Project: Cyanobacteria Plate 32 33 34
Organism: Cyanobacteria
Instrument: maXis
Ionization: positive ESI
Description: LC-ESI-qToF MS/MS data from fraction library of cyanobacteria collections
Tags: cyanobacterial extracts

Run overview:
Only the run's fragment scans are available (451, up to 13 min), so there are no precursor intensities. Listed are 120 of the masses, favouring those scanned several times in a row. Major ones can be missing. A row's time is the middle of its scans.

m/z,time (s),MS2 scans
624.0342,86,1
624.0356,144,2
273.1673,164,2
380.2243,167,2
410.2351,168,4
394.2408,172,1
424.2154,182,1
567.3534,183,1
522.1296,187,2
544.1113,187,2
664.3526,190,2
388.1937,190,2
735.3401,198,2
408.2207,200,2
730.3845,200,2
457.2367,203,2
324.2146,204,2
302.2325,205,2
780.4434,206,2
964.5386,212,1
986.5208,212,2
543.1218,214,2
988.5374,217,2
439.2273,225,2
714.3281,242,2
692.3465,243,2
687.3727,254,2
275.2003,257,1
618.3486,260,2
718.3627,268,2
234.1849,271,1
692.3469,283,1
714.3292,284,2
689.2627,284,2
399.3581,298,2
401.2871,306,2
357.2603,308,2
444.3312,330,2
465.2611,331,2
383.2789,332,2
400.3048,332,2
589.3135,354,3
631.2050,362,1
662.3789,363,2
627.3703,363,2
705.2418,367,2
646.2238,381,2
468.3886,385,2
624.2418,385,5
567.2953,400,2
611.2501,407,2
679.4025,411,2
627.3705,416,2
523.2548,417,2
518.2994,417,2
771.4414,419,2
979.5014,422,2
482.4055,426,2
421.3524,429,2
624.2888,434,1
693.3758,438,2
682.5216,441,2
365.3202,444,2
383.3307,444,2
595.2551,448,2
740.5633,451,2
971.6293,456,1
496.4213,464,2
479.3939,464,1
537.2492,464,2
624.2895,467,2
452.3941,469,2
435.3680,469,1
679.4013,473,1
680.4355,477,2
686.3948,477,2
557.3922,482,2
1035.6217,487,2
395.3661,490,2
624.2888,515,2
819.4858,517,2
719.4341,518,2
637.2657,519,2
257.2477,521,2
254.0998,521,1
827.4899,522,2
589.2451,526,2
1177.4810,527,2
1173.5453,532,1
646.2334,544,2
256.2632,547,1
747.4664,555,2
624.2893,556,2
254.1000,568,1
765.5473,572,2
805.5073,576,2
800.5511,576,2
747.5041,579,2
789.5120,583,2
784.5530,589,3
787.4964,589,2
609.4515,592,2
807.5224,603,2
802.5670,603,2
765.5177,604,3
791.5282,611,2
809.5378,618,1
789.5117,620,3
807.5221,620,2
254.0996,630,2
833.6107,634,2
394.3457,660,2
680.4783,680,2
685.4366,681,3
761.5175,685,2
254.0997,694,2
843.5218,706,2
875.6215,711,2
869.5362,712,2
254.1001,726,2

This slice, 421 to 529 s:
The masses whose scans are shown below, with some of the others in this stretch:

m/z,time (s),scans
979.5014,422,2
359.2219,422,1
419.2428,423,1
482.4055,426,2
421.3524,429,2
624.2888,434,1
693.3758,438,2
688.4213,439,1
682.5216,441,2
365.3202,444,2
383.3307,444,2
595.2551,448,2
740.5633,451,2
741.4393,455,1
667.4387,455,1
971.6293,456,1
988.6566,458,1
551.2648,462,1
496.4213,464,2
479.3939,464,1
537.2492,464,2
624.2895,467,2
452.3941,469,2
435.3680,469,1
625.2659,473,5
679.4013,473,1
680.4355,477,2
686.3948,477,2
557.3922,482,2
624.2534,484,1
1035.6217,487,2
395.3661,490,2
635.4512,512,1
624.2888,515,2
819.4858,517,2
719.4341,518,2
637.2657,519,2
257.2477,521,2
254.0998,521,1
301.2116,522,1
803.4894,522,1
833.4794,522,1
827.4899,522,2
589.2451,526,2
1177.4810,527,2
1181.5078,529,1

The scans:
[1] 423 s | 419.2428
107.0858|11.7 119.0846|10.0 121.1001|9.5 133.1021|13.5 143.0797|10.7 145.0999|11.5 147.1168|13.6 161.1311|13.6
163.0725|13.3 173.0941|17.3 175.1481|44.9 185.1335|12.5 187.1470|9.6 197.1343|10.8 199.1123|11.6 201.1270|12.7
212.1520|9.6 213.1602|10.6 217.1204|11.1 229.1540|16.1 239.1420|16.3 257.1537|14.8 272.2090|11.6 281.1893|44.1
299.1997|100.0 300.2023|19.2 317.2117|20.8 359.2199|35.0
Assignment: C24H35O6+; most likely C24H34O6 as [M+H]+. No structure assigned.
Annotated peaks: 359.2199 = C22H31O4+ (C2H4O2 lost); 317.2117 = C20H29O3+ (C4H6O3 lost); 299.1997 = C20H27O2+ (C4H8O4 lost); 281.1893 = C20H25O+ (C4H10O5 lost); 257.1537 = C17H21O2+ (C7H14O4 lost); 239.1420 = C17H19O+ (C7H16O5 lost); 201.1270 = C14H17O+; 199.1123 = C14H15O+; 187.1470 = C14H19+; 185.1335 = C14H17+; 175.1481 = C13H19+; 147.1168 = C11H15+; 133.1021 = C10H13+; 121.1001 = C9H13+; 119.0846 = C9H11+; 107.0858 = C8H11+

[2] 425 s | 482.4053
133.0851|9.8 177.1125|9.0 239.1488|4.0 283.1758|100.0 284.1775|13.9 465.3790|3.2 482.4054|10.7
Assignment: C25H56NO7+; most likely C25H52O7 as [M+NH4]+. No structure assigned.
Annotated peaks: 482.4054 = C25H56NO7+ (precursor); 283.1758 = C12H27O7+ (C13H29N lost); 239.1488 = C10H23O6+
Candidates for C25H52O7 [M+NH4]+, with the chance of each: CCCCCCCCCCCCCOCCOCCOCCOCCOCCOCCO (0.24); CCCCCCCCCCCC(C)OCCOCCOCCOCCOCCOCCO (in silico) (0.08); other (0.68)

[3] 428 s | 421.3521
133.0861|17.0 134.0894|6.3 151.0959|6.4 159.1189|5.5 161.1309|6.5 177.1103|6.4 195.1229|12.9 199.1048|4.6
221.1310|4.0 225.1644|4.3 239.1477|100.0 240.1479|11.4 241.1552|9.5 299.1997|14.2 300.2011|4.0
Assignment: C23H49O6+; most likely C23H48O6 as [M+H]+. No structure assigned. Likely class: Organooxygen compounds.
Annotated peaks: 239.1477 = C10H23O6+ (C13H26 lost); 195.1229 = C8H19O5+; 151.0959 = C6H15O4+
Candidates for C23H48O6 [M+H]+, with the chance of each: CCCCCCCCCCCC(C)OCCOCCOCCOCCOCCO (in silico) (0.08); 2-[2-[2-[2-(2-tridecoxyethoxy)ethoxy]ethoxy]ethoxy]ethanol, CCCCCCCCCCCCCOCCOCCOCCOCCOCCO (0.07); CCCCCCCCCC(CCC)OCCOCCOCCOCCOCCO (0.04); other (0.81)

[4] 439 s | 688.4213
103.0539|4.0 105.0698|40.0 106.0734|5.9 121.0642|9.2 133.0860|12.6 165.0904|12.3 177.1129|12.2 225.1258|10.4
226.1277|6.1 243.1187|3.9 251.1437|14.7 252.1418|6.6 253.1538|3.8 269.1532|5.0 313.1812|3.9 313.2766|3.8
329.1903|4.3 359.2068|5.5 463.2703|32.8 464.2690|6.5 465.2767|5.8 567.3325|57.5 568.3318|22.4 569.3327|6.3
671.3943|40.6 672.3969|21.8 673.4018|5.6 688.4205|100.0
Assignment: Losses from the precursor: NH3 to 671.3943. Low-mass fragments fit 105.0698 C8H9+, 103.0539 C8H7+. Formula candidates: C34H62N3O9S+ 0.15.

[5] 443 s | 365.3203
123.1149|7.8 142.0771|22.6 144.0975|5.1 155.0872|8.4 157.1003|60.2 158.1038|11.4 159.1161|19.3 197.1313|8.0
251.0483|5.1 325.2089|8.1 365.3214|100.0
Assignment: Best ion formula, uncertain: C27H41+.
Annotated peaks: 365.3214 = C27H41+ (precursor); 197.1313 = C15H17+ (C12H24 lost); 159.1161 = C12H15+; 157.1003 = C12H13+; 142.0771 = C11H10+•

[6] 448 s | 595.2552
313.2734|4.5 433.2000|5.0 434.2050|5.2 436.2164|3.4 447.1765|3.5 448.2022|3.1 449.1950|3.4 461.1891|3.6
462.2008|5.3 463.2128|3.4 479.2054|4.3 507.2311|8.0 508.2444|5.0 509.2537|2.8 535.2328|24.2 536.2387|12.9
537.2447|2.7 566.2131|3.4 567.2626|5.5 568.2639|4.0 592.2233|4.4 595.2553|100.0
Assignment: Best ion formula, uncertain: C34H35N4O6+. A better scan would help confirm this.
Annotated peaks: 595.2553 = C34H35N4O6+ (precursor); 567.2626 = C33H35N4O5+ (CO lost); 566.2131 = C32H30N4O6+•; 536.2387 = C32H32N4O4+•; 535.2328 = C32H31N4O4+ (C2H4O2 lost); 509.2537 = C31H33N4O3+ (C3H2O3 lost); 507.2311 = C32H31N2O4+ (C2H4N2O2 lost); 479.2054 = C29H27N4O3+ (C5H8O3 lost); 463.2128 = C29H27N4O2+ (C5H8O4 lost); 462.2008 = C26H28N3O5+ (C8H7NO lost); 461.1891 = C33H23N3+•; 448.2022 = C29H26N3O2+ (C5H9NO4 lost); 447.1765 = C25H25N3O5+•; 436.2164 = C29H28N2O2+•; 434.2050 = C25H28N3O4+ (C9H7NO2 lost)
Candidates for C34H34N4O6 [M+H]+, with the chance of each: C=CC1=C(C)C(=O)N2CCc3c([nH]c(C=c4[nH]c5c(c4CCC(=O)O)CCC4=C(CC)C(=O)N=C4C=5)c3CCC(=O)O)C=C12 (0.07); C=C(O)c1c(C)c2[nH]c1=CC1=C(C)C(=C(C)O)C(=N1)C=C1N=C(C=C3N=C(C=2)C(C)=C3CCC(=O)O)C(CCC(=O)O)=C1C (0.05); other (0.88)

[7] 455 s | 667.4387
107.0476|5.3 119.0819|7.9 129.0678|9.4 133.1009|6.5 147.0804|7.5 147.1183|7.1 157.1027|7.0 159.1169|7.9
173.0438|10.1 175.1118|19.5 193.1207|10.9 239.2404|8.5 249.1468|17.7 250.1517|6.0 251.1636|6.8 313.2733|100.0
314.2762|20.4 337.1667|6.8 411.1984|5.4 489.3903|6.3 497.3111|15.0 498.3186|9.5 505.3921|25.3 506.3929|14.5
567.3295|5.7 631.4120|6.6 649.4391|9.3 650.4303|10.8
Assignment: Low-mass fragments fit 159.1169 C12H15+, 133.1009 C10H13+.

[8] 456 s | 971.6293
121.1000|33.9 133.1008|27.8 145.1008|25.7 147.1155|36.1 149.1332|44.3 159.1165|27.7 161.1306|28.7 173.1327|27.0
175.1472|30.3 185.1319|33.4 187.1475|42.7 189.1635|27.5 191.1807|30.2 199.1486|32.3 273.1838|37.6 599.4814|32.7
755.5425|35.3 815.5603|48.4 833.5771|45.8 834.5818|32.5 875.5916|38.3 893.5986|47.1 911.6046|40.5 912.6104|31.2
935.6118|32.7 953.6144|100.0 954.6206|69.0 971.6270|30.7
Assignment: Losses from the precursor: H2O to 953.6144, C2H4O2 to 911.6046. Low-mass fragments fit 173.1327 C13H17+, 159.1165 C12H15+, 149.1332 C11H17+, 145.1008 C11H13+, 133.1008 C10H13+.

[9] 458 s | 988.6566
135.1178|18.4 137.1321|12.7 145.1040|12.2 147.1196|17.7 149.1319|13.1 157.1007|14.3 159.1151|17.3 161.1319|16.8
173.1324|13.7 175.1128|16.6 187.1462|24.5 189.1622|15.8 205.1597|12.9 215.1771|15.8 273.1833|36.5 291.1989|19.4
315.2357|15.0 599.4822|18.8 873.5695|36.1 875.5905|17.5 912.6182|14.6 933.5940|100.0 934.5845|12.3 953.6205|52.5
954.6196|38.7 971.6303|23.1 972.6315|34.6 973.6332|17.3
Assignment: Losses from the precursor: NH3 to 971.6303, H2O + NH3 to 953.6205. Low-mass fragments fit 173.1324 C13H17+, 161.1319 C12H17+, 157.1007 C12H13+, 149.1319 C11H17+, 137.1321 C10H17+, 135.1178 C10H15+.

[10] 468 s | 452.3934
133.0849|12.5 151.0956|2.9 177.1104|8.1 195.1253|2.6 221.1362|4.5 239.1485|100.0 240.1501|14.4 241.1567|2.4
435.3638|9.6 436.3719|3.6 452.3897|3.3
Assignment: [M+NH4]+ of C24H50O6; a weak lead is CCCCCCCCCCCCCCOCCOCCOCCOCCOCCO or something close to it. Likely class: Organooxygen compounds.
Annotated peaks: 452.3897 = C24H54NO6+ (precursor); 239.1485 = C10H23O6+
Candidates for C24H50O6 [M+NH4]+, with the chance of each: CCCCCCCCCCCCCCOCCOCCOCCOCCOCCO (0.43); CCCCCCCCCCCCC(C)OCCOCCOCCOCCOCCO (in silico) (0.05); other (0.52)

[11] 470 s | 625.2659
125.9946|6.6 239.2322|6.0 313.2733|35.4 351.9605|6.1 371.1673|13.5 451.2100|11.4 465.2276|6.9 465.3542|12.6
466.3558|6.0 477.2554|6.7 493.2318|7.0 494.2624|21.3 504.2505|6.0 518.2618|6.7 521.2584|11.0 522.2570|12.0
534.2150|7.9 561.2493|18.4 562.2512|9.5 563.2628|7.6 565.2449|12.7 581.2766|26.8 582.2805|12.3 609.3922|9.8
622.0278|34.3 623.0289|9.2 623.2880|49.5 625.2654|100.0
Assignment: Losses from the precursor: CO2 to 581.2766, C2H4O2 to 565.2449, CH2O2 + H2O to 561.2493.

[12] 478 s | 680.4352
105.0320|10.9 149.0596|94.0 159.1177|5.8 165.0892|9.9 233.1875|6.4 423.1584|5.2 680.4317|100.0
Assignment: Tentatively CCCCCCCCc1ccc(OCCOCCOCCOCCOCCOCCOCCOCCOC(=O)c2ccccc2)cc1 (C37H58O10, [M+NH4]+).
Annotated peaks: 680.4317 = C37H62NO10+ (precursor); 159.1177 = C12H15+; 149.0596 = C9H9O2+
Candidates for C37H58O10 [M+NH4]+, with the chance of each: CCCCCCCCc1ccc(OCCOCCOCCOCCOCCOCCOCCOCCOC(=O)c2ccccc2)cc1 (0.66); other (0.34)

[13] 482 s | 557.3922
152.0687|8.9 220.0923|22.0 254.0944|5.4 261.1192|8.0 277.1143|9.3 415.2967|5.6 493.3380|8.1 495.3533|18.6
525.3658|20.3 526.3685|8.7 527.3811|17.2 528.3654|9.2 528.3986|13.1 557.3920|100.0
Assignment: C31H54N2NaO5+; most likely C31H54N2O5 as [M+Na]+. No structure assigned.
Annotated peaks: 557.3920 = C31H54N2NaO5+ (precursor); 528.3654 = C30H51NNaO5+ (CH3N lost); 527.3811 = C30H52N2NaO4+ (CH2O lost); 525.3658 = C30H50N2NaO4+ (CH4O lost); 495.3533 = C29H48N2NaO3+ (C2H6O2 lost); 277.1143 = C12H18N2NaO4+; 261.1192 = C12H18N2NaO3+; 152.0687 = C6H11NNaO2+
Candidates for C31H54N2O5 [M+Na]+, with the chance of each: CCCCCCCCCC(C)=CC(CC=CCCC(=O)N(C)C(COC)C(=O)N1CCCC1C(C)=O)OC (0.33); other (0.67)

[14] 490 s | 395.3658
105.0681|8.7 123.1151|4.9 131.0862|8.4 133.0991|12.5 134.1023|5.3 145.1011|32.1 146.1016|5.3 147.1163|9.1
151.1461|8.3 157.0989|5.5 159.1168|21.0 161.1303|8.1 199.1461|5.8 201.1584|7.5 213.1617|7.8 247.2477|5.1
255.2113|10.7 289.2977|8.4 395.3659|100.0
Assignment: Best ion formula, uncertain: C29H47+. A better scan would help confirm this.

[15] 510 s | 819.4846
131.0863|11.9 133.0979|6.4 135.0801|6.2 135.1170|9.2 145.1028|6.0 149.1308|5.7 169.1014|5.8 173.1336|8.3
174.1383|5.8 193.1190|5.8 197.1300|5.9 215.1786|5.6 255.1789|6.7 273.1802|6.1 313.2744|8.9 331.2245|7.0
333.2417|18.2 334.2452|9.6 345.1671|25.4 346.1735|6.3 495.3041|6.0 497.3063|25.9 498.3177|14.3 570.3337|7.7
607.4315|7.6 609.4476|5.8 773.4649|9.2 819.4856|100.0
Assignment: Low-mass fragments fit 169.1014 C13H13+, 135.1170 C10H15+, 131.0863 C10H11+.

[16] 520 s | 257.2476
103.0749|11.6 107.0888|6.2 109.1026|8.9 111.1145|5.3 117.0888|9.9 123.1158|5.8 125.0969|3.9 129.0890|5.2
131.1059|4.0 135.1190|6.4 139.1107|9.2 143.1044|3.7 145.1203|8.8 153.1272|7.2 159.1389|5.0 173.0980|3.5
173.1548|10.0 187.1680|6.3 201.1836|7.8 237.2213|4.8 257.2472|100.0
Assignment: Composition C16H33O2+; not identified further. A better scan would help confirm this.

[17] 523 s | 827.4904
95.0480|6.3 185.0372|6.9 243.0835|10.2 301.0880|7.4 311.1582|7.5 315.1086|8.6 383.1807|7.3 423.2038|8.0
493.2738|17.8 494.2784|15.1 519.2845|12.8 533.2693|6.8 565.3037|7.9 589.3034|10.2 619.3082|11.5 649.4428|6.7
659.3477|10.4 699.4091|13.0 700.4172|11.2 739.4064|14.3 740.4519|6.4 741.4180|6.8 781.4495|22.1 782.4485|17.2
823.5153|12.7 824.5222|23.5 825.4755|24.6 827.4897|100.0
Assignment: Losses from the precursor: C2H6O to 781.4495.

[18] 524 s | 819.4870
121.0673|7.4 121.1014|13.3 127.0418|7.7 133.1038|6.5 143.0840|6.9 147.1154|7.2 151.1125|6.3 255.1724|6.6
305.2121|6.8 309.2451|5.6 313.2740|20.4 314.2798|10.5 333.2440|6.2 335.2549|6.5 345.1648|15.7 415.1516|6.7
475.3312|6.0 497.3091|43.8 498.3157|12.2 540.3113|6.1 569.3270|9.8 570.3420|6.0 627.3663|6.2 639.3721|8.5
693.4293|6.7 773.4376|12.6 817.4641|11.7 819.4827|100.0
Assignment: Low-mass fragments fit 151.1125 C10H15O+, 121.1014 C9H13+.

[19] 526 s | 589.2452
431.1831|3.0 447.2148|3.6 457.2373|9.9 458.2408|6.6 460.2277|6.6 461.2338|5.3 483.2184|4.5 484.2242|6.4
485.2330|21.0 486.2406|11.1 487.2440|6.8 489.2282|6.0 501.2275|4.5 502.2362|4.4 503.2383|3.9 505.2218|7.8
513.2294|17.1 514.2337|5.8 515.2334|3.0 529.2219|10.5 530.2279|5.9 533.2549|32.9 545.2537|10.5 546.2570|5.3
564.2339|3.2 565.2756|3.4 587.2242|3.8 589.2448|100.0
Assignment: Likely C=CC1=C(C)c2cc3[nH]c(cc4nc(c5c6[nH]c(cc1n2)c(C)c6C(=O)C5C(O)OC)C(C=CC(=O)O)=C4C)c(C)c3C=C (C35H32N4O5, [M+H]+).
Annotated peaks: 589.2448 = C35H33N4O5+ (precursor); 545.2537 = C34H33N4O3+ (CO2 lost); 533.2549 = C33H33N4O3+ (C2O2 lost); 530.2279 = C33H30N4O3+•; 529.2219 = C33H29N4O3+ (C2H4O2 lost); 513.2294 = C33H29N4O2+ (C2H4O3 lost); 505.2218 = C31H29N4O3+ (C4H4O2 lost); 501.2275 = C32H29N4O2+ (C3H4O3 lost); 489.2282 = C31H29N4O2+ (C4H4O3 lost); 460.2277 = C32H30NO2+ (C3H3N3O3 lost); 431.1831 = C27H27O5+ (C8H6N4 lost)
Candidates for C35H32N4O5 [M+H]+, with the chance of each: C=CC1=C(C)c2cc3[nH]c(cc4nc(c5c6[nH]c(cc1n2)c(C)c6C(=O)C5C(O)OC)C(C=CC(=O)O)=C4C)c(C)c3C=C (0.71); other (0.29)

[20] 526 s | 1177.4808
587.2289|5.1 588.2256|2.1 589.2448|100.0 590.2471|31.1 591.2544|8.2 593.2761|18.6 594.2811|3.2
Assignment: Comes out with scan 19, and together they fit one molecule, C35H32N4O5, as [M+H]+ there and [2M+H]+ here. So this ion is probably C70H65N8O10+.

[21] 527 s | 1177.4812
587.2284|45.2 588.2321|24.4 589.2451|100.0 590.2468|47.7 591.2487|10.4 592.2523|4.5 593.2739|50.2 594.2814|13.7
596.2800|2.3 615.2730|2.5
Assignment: Comes out with scan 19, and together they fit one molecule, C35H32N4O5, as [M+H]+ there and [2M+H]+ here. That would make the ion C70H65N8O10+.

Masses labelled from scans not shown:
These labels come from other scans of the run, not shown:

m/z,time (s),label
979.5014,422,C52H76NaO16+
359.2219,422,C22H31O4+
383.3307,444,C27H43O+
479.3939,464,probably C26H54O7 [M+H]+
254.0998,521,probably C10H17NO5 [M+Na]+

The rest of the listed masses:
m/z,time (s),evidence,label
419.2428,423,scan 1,probably C24H34O6 [M+H]+
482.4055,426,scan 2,probably C25H52O7 [M+NH4]+
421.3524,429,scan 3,probably C23H48O6 [M+H]+
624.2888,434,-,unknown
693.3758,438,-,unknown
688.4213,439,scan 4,unknown
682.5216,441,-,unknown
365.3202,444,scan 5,tentatively C27H41+
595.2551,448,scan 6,tentatively C34H35N4O6+
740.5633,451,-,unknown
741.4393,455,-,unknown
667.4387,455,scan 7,unknown
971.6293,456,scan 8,unknown
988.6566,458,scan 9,unknown
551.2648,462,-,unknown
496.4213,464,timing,probably [M+NH4]+ of the molecule that gives 479.3939 (C26H54O7)
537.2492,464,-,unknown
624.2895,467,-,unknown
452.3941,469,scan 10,"tentatively CCCCCCCCCCCCCCOCCOCCOCCOCCOCCO or an isomer, C24H50O6 [M+NH4]+, usually a lab contaminant"
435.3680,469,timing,"probably [M+H]+ of the molecule that gives 452.3941 (tentatively CCCCCCCCCCCCCCOCCOCCOCCOCCOCCO or an isomer), usually a lab contaminant"
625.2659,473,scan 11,unknown
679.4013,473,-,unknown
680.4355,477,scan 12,"tentatively CCCCCCCCc1ccc(OCCOCCOCCOCCOCCOCCOCCOCCOC(=O)c2ccccc2)cc1, C37H58O10 [M+NH4]+, usually a lab contaminant"
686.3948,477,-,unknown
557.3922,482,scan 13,probably C31H54N2O5 [M+Na]+
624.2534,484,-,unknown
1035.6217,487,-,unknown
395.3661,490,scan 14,tentatively C29H47+
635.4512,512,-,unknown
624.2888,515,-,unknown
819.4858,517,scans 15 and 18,unknown
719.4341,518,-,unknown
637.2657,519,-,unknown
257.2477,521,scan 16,probably C16H33O2+
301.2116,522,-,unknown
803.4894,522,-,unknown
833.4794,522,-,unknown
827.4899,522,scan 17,unknown
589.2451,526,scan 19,"likely C=CC1=C(C)c2cc3[nH]c(cc4nc(c5c6[nH]c(cc1n2)c(C)c6C(=O)C5C(O)OC)C(C=CC(=O)O)=C4C)c(C)c3C=C, C35H32N4O5 [M+H]+"
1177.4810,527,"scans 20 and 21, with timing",probably [2M+H]+ of the molecule that gives 589.2451 (C35H32N4O5)
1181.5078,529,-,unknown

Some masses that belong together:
- At 464 s, 2 masses probably come from one molecule, C26H54O7: 479.3939 [M+H]+ and 496.4213 [M+NH4]+.
- At 469 s, 2 masses probably come from one molecule, tentatively CCCCCCCCCCCCCCOCCOCCOCCOCCOCCO or an isomer (C24H50O6), usually a lab contaminant: 452.3941 [M+NH4]+ and 435.3680 [M+H]+.
- At 526 s, 2 masses probably come from one molecule, likely C=CC1=C(C)c2cc3[nH]c(cc4nc(c5c6[nH]c(cc1n2)c(C)c6C(=O)C5C(O)OC)C(C=CC(=O)O)=C4C)c(C)c3C=C (C35H32N4O5): 589.2451 [M+H]+ and 1177.4810 [2M+H]+.